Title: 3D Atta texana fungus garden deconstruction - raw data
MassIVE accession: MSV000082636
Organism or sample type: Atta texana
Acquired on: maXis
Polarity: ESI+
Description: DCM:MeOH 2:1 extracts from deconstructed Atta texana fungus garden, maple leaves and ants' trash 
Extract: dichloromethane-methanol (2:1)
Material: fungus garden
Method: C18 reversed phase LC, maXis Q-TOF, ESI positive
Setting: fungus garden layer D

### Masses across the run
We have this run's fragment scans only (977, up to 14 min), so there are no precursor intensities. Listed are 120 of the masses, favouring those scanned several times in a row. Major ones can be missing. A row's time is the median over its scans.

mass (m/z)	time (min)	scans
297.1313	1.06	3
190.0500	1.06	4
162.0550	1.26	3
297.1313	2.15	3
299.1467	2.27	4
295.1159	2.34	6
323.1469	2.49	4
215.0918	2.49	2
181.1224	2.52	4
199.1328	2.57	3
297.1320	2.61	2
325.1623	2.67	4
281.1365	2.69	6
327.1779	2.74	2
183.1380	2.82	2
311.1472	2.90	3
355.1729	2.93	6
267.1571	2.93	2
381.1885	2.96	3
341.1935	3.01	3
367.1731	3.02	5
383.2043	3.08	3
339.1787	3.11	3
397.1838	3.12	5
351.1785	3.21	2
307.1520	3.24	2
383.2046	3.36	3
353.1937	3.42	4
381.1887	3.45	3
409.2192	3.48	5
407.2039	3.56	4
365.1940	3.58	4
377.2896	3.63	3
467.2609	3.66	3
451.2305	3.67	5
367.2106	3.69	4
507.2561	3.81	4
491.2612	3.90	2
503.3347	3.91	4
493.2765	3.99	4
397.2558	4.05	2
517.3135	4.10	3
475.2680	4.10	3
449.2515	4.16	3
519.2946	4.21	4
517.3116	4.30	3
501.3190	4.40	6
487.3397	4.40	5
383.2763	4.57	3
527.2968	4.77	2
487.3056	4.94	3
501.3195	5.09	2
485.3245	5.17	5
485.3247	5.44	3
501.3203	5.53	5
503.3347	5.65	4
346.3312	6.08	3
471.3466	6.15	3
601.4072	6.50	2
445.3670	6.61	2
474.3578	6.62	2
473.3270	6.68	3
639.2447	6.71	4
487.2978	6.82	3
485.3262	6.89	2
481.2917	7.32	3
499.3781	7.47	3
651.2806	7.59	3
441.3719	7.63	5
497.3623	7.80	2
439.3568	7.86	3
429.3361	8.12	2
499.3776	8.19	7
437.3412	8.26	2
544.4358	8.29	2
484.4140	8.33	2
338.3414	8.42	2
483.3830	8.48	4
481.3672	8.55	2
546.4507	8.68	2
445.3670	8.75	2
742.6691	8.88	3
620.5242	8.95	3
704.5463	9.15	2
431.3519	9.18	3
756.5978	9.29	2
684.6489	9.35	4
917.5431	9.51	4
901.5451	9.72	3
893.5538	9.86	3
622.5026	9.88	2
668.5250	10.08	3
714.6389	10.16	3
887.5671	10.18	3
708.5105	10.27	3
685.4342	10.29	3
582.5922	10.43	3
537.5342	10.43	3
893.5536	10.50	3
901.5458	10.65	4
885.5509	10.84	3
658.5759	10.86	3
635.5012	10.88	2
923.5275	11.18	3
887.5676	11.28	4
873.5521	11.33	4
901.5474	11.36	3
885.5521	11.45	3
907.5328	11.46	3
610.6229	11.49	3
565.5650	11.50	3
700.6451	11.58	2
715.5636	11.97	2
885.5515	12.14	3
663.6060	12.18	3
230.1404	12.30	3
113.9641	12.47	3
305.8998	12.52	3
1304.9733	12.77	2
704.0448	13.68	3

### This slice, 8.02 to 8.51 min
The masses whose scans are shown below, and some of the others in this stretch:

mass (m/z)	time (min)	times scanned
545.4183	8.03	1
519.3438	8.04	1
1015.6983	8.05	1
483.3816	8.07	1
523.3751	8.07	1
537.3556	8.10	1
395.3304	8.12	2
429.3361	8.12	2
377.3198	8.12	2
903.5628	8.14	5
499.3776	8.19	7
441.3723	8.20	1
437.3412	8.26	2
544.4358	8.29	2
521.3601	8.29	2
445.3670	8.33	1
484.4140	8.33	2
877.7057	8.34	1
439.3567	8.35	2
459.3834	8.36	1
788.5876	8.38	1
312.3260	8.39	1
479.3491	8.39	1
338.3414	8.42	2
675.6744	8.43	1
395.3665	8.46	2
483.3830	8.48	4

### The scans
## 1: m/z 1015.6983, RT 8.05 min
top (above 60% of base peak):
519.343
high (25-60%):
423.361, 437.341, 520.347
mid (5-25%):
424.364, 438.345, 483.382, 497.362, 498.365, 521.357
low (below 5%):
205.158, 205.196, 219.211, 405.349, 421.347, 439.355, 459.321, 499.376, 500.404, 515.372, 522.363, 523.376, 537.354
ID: Ion formula probably C64H96NaO8+. Confidence 0.82.
Assigned peaks:
- 519.343 = C32H48NaO4+

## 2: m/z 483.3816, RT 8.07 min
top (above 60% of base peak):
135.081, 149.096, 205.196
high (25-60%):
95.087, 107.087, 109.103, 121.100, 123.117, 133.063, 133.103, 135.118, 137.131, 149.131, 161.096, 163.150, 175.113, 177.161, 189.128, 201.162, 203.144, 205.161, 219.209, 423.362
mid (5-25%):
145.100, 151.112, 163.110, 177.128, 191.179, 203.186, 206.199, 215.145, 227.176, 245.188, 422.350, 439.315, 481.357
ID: Precursor loses C2H4O2 to 423.362. Fragments with one fitting formula: 151.112 C10H15O+, 123.117 C9H15+.

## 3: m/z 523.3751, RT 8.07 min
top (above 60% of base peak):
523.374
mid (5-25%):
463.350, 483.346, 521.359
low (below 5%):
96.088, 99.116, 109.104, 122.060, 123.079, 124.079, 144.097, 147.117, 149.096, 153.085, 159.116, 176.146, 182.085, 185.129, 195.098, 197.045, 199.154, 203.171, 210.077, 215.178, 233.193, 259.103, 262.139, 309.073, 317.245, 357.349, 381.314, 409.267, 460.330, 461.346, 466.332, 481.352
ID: Ion formula probably C32H52NaO4+.

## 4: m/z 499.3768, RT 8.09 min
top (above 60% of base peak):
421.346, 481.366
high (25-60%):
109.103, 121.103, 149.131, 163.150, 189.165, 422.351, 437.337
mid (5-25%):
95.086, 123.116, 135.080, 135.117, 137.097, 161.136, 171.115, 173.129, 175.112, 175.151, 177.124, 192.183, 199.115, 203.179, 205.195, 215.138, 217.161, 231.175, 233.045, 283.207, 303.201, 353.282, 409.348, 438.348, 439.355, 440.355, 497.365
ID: Composition C32H51O4+; not identified further.

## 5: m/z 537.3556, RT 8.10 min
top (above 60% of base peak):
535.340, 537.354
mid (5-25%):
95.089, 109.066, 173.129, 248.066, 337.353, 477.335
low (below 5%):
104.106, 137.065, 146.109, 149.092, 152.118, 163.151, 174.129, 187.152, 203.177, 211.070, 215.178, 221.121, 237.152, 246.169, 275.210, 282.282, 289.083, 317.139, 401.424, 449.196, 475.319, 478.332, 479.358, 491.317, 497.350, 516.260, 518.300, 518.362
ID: Ion formula probably C32H50NaO5+. This scan alone may not settle the call.

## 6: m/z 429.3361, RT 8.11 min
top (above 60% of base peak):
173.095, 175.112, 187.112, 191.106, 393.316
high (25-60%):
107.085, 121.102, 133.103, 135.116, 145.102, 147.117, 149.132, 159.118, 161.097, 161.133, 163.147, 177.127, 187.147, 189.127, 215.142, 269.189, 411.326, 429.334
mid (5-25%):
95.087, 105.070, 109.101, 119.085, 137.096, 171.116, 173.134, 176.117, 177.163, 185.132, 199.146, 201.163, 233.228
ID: Likely formula C28H44O3 ([M+H]+, ion C28H45O3+). Confidence 0.77.
Assigned peaks:
- 429.334 = precursor
- 411.326 = C28H43O2+ (H2O lost)
- 393.316 = C28H41O+ (2 H2O lost)
- 269.189 = C19H25O+ (C9H20O2 lost)
- 215.142 = C15H19O+
- 201.163 = C15H21+
- 191.106 = C12H15O2+
- 189.127 = C13H17O+
- 187.147 = C14H19+
- 187.112 = C13H15O+
- 185.132 = C14H17+
- 177.163 = C13H21+
- 177.127 = C12H17O+
- 175.112 = C12H15O+
- 171.116 = C13H15+
- 163.147 = C12H19+
- 161.133 = C12H17+
- 159.118 = C12H15+
- 149.132 = C11H17+
- 147.117 = C11H15+
- 145.102 = C11H13+
- 137.096 = C9H13O+
- 121.102 = C9H13+
- 119.085 = C9H11+
- 109.101 = C8H13+
- 107.085 = C8H11+
- 105.070 = C8H9+
Chance of each structure for C28H44O3 [M+H]+:
- Ergosterol peroxide, CC(C)C(C)C=CC(C)C1CCC2C1(C)CCC1C23C=CC2(CC(O)CCC12C)OO3: 0.30
- CC(C)CC=CC(C)C1CCC2C1(C)CCC1C23C=CC2(CC(C)(O)CCC12C)OO3: 0.09
- CC(C)C(C)C=CC(C)C1CCC2(C)C1CCC1C3(C)CCC(O)CC34C=CC12OO4: 0.04
- something else: 0.57

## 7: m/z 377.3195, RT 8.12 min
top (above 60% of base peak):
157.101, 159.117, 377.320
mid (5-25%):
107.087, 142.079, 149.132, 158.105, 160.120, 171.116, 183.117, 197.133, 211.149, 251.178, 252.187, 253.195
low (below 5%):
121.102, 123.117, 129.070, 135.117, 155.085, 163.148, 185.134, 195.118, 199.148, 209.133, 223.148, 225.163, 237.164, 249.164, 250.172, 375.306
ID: Ion formula probably C28H41+. Confidence 0.75.
Assigned peaks:
- 377.320 = precursor
- 253.195 = C19H25+ (C9H16 lost)
- 251.178 = C19H23+ (C9H18 lost)
- 211.149 = C16H19+ (C12H22 lost)
- 199.148 = C15H19+ (C13H22 lost)
- 197.133 = C15H17+ (C13H24 lost)
- 183.117 = C14H15+ (C14H26 lost)
- 171.116 = C13H15+
- 159.117 = C12H15+
- 157.101 = C12H13+
- 149.132 = C11H17+

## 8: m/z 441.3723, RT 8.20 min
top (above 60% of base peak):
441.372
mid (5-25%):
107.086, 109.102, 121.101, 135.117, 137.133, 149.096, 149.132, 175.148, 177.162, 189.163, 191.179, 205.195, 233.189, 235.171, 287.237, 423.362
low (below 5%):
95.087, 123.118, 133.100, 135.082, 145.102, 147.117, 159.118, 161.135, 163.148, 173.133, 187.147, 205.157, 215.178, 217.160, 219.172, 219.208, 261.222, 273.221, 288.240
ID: Likely 11-oxo-alpha-amyrin, CC1CCC2(C)CCC3(C)C(=CC(=O)C4C5(C)CCC(O)C(C)(C)C5CCC43C)C2C1C (C30H48O2, [M+H]+). Confidence 0.71.
Assigned peaks:
- 441.372 = precursor
- 423.362 = C30H47O+ (H2O lost)
- 287.237 = C20H31O+ (C10H18O lost)
- 273.221 = C19H29O+ (C11H20O lost)
- 261.222 = C18H29O+ (C12H20O lost)
- 233.189 = C16H25O+
- 205.195 = C15H25+
- 191.179 = C14H23+
- 189.163 = C14H21+
- 187.147 = C14H19+
- 175.148 = C13H19+
- 173.133 = C13H17+
- 163.148 = C12H19+
- 149.132 = C11H17+
- 149.096 = C10H13O+
- 147.117 = C11H15+
- 137.133 = C10H17+
- 135.117 = C10H15+
- 123.118 = C9H15+
- 121.101 = C9H13+
- 109.102 = C8H13+
- 107.086 = C8H11+
Chance of each structure for C30H48O2 [M+H]+:
- 11-oxo-alpha-amyrin, CC1CCC2(C)CCC3(C)C(=CC(=O)C4C5(C)CCC(O)C(C)(C)C5CCC43C)C2C1C: 0.71
- 11-oxo-beta-amyrin, CC1(C)CCC2(C)CCC3(C)C(=CC(=O)C4C5(C)CCC(O)C(C)(C)C5CCC43C)C2C1: 0.16
- something else: 0.13

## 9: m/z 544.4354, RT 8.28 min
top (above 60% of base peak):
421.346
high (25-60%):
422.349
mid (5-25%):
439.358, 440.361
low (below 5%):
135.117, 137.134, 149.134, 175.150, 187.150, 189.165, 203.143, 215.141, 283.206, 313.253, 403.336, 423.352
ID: Likely formula C34H54O4 ([M+NH4]+, ion C34H58NO4+). Much of the strong signal is not assigned to this ion.

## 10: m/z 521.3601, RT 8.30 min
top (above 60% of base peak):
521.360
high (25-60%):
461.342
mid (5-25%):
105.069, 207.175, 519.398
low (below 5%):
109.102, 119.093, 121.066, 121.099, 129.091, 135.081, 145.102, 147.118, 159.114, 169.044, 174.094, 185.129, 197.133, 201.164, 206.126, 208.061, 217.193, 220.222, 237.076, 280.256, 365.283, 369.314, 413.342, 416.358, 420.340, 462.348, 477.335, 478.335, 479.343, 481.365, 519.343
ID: Ion formula probably C32H50NaO4+. Confidence 0.69.
Assigned peaks:
- 521.360 = precursor
- 461.342 = C32H45O2+
- 420.340 = C30H44O+•
- 413.342 = C28H45O2+ (C4H5NaO2 lost)
- 365.283 = C26H37O+ (C6H13NaO3 lost)
- 207.175 = C14H23O+
- 201.164 = C15H21+
- 197.133 = C15H17+
- 135.081 = C9H11O+
- 129.091 = C7H13O2+
Chance of each structure for C32H50O4 [M+Na]+:
- CC(=O)OC1CCC2(C)C(CCC3(C)C2CC=C2C4CC(C)(C)CCC4(C)CCC23C)C1(C)C(=O)O: 0.20
- Hypocrellol B, CC(=O)OC1CCC2(C)C3=CCC4(C)C(C5CCC(C(C)(C)O)OC5)CCC4(C)C3=CCC2C1(C)C: 0.03
- something else: 0.77

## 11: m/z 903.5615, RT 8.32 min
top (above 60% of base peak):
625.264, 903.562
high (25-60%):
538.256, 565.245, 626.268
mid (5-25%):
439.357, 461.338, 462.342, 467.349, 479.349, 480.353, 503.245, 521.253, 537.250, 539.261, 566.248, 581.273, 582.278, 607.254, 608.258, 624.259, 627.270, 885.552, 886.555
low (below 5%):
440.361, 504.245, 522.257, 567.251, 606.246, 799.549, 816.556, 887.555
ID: Likely formula C55H74N4O7 ([M+H]+, ion C55H75N4O7+). This scan alone may not settle the call. Confidence 0.73.
Assigned peaks:
- 903.562 = precursor
- 886.555 = C55H74N4O6+•
- 885.552 = C55H73N4O6+ (H2O lost)
- 625.264 = C35H37N4O7+
- 624.259 = C35H36N4O7+•
- 607.254 = C35H35N4O6+
- 606.246 = C37H36NO7+
- 581.273 = C34H37N4O5+
- 565.245 = C33H33N4O5+
- 537.250 = C32H33N4O4+
- 479.349 = C27H47N2O5+
- 467.349 = C26H47N2O5+
- 461.338 = C27H45N2O4+
- 439.357 = C30H47O2+

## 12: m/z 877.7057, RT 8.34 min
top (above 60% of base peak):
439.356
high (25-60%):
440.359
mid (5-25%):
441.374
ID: Likely formula C30H46O2 ([2M+H]+, ion C60H93O4+). Confidence 0.81. Class: Prenol lipids. This ion alone may not settle the call.
Assigned peaks:
- 441.374 = C30H49O2+
- 439.356 = C30H47O2+

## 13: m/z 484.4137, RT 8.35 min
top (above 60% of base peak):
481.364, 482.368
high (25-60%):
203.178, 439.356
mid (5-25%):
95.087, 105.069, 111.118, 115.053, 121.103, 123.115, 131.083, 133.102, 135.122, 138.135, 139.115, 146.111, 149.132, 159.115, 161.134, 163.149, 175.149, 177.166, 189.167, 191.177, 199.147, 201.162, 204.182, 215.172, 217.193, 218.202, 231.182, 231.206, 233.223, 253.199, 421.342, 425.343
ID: Ion formula probably C32H54NO2+. Much of the strong signal is not assigned to this ion.

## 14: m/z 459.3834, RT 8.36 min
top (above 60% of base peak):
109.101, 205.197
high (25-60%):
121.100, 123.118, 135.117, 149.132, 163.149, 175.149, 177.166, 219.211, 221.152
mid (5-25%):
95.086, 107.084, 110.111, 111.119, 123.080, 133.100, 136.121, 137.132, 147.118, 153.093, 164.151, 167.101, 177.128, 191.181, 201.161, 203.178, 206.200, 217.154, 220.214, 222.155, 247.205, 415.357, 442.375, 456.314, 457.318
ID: Likely formula C30H50O3 ([M+H]+, ion C30H51O3+). Confidence 0.89.
Assigned peaks:
- 415.357 = C28H47O2+ (C2H4O lost)
- 247.205 = C17H27O+
- 219.211 = C16H27+
- 177.128 = C12H17O+
- 175.149 = C13H19+
- 163.149 = C12H19+
- 149.132 = C11H17+
- 137.132 = C10H17+
- 135.117 = C10H15+
- 123.118 = C9H15+
- 123.080 = C8H11O+
- 121.100 = C9H13+
- 109.101 = C8H13+
- 95.086 = C7H11+

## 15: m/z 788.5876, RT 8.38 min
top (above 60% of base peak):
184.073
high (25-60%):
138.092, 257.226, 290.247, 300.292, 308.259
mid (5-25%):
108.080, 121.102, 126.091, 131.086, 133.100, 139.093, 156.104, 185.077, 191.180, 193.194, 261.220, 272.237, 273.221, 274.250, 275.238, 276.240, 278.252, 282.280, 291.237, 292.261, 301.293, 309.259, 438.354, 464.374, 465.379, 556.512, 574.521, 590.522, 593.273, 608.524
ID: Precursor loses C6H12O6 to 608.524. Fragments with one fitting formula: 138.092 C8H12NO+, 126.091 C7H12NO+, 121.102 C9H13+, 108.080 C7H10N+.

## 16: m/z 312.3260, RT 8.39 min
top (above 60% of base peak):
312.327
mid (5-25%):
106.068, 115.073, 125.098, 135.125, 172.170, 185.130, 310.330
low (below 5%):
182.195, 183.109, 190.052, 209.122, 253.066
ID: Ion formula probably C20H42NO+.

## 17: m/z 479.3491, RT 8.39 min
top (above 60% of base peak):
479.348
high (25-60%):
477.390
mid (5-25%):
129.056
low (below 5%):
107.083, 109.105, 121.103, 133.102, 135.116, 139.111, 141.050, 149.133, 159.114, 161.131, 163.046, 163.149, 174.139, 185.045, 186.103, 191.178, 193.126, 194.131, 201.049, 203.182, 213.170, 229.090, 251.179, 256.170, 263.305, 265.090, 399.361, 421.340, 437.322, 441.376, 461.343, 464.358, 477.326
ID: Fragments with one fitting formula: 163.149 C12H19+, 149.133 C11H17+, 135.116 C10H15+.

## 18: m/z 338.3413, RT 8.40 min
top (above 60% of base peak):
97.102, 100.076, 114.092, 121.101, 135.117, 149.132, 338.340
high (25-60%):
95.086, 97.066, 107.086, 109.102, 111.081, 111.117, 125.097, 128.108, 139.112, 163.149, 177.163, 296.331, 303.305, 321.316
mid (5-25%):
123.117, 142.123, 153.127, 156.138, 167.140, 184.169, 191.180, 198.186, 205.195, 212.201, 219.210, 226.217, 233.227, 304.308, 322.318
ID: Tentatively the lipid FA 22:1 amide (C22H43NO, [M+H]+). Confidence 0.50.
Assigned peaks:
- 338.340 = precursor
- 321.316 = C22H41O+ (NH3 lost)
- 303.305 = C22H39+ (H2O + NH3 lost)
- 296.331 = C20H42N+ (C2H2O lost)
- 226.217 = C14H28NO+ (C8H16 lost)
- 212.201 = C13H26NO+ (C9H18 lost)
- 198.186 = C12H24NO+ (C10H20 lost)
- 184.169 = C11H22NO+ (C11H22 lost)
- 177.163 = C13H21+
- 163.149 = C12H19+
- 156.138 = C9H18NO+ (C13H26 lost)
- 153.127 = C10H17O+ (C12H27N lost)
- 149.132 = C11H17+
- 142.123 = C8H16NO+ (C14H28 lost)
- 139.112 = C9H15O+ (C13H29N lost)
- 135.117 = C10H15+
- 128.108 = C7H14NO+
- 123.117 = C9H15+
- 121.101 = C9H13+
- 114.092 = C6H12NO+
- 111.117 = C8H15+
- 107.086 = C8H11+
- 100.076 = C5H10NO+
- 97.102 = C7H13+
- 97.066 = C6H9O+
- 95.086 = C7H11+

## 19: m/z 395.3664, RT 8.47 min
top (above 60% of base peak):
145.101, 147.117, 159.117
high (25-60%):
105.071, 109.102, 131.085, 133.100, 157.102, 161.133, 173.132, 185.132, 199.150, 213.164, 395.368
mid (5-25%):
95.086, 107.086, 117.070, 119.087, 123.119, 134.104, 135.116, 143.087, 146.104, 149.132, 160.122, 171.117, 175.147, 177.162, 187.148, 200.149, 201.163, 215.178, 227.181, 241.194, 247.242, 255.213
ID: Ion formula probably C29H47+. Confidence 0.88. Class: Steroids and steroid derivatives.
Assigned peaks:
- 395.368 = precursor
- 247.242 = C18H31+ (C11H16 lost)
- 241.194 = C18H25+ (C11H22 lost)
- 215.178 = C16H23+ (C13H24 lost)
- 213.164 = C16H21+ (C13H26 lost)
- 201.163 = C15H21+ (C14H26 lost)
- 187.148 = C14H19+
- 185.132 = C14H17+
- 173.132 = C13H17+
- 171.117 = C13H15+
- 161.133 = C12H17+
- 159.117 = C12H15+
- 149.132 = C11H17+
- 147.117 = C11H15+
- 145.101 = C11H13+
- 135.116 = C10H15+
- 131.085 = C10H11+
- 117.070 = C9H9+
- 107.086 = C8H11+
- 105.071 = C8H9+
Chance of each structure:
- Ikshusterol, CCC(CCC(C)C1CCC2C3C(O)C=C4CC(O)CCC4(C)C3CCC12C)C(C)C as [M+H-2H2O]+: 0.19
- Stigmast-4-ene-3,6-diol, CCC(CCC(C)C1CCC2C3CC(O)C4=CC(O)CCC4(C)C3CCC12C)C(C)C as [M+H-2H2O]+: 0.04
- CCC(CCC(C)C1CCC2C3C=CC4=CC=CCC4(C)C3CCC12C)C(C)C as [M+H]+: 0.04
- something else: 0.73

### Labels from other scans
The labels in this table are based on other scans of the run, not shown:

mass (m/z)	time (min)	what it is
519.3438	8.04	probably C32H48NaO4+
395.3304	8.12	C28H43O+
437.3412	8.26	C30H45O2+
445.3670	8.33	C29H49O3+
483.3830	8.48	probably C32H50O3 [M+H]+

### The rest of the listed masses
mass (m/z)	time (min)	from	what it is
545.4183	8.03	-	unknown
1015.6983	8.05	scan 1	tentatively C64H96NaO8+
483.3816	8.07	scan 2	unknown
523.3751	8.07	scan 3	tentatively C32H52NaO4+
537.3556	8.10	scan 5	tentatively C32H50NaO5+
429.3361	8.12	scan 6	probably C28H44O3 [M+H]+
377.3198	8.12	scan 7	tentatively C28H41+
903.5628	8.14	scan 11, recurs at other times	probably C55H74N4O7 [M+H]+ (perhaps background, or a peak's tail)
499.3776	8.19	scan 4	probably C32H51O4+
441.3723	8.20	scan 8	likely 11-oxo-alpha-amyrin, C30H48O2 [M+H]+
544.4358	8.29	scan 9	probably C34H54O4 [M+NH4]+ (the spectrum may be mixed)
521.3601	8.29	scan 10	tentatively C32H50NaO4+
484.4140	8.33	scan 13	tentatively C32H54NO2+ (the spectrum may be mixed)
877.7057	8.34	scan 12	probably C30H46O2 [2M+H]+
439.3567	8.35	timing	probably [M+H]+ of the molecule that gives 877.7057 (C30H46O2)
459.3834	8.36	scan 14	probably C30H50O3 [M+H]+
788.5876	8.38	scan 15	unknown
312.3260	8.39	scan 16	tentatively C20H42NO+
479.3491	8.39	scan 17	unknown
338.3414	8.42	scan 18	tentatively FA 22:1 amide, C22H43NO [M+H]+, usually a lab contaminant
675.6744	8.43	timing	probably [2M+H]+ of the molecule that gives 338.3414 (tentatively FA 22:1 amide), usually a lab contaminant
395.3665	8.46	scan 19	tentatively C29H47+

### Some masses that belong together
- At 8.34 min, 2 masses probably come from one molecule, C30H46O2: 877.7057 [2M+H]+ and 439.3567 [M+H]+.
- At 8.42 min, 2 masses probably come from one molecule, tentatively FA 22:1 amide (C22H43NO), usually a lab contaminant: 338.3414 [M+H]+ and 675.6744 [2M+H]+.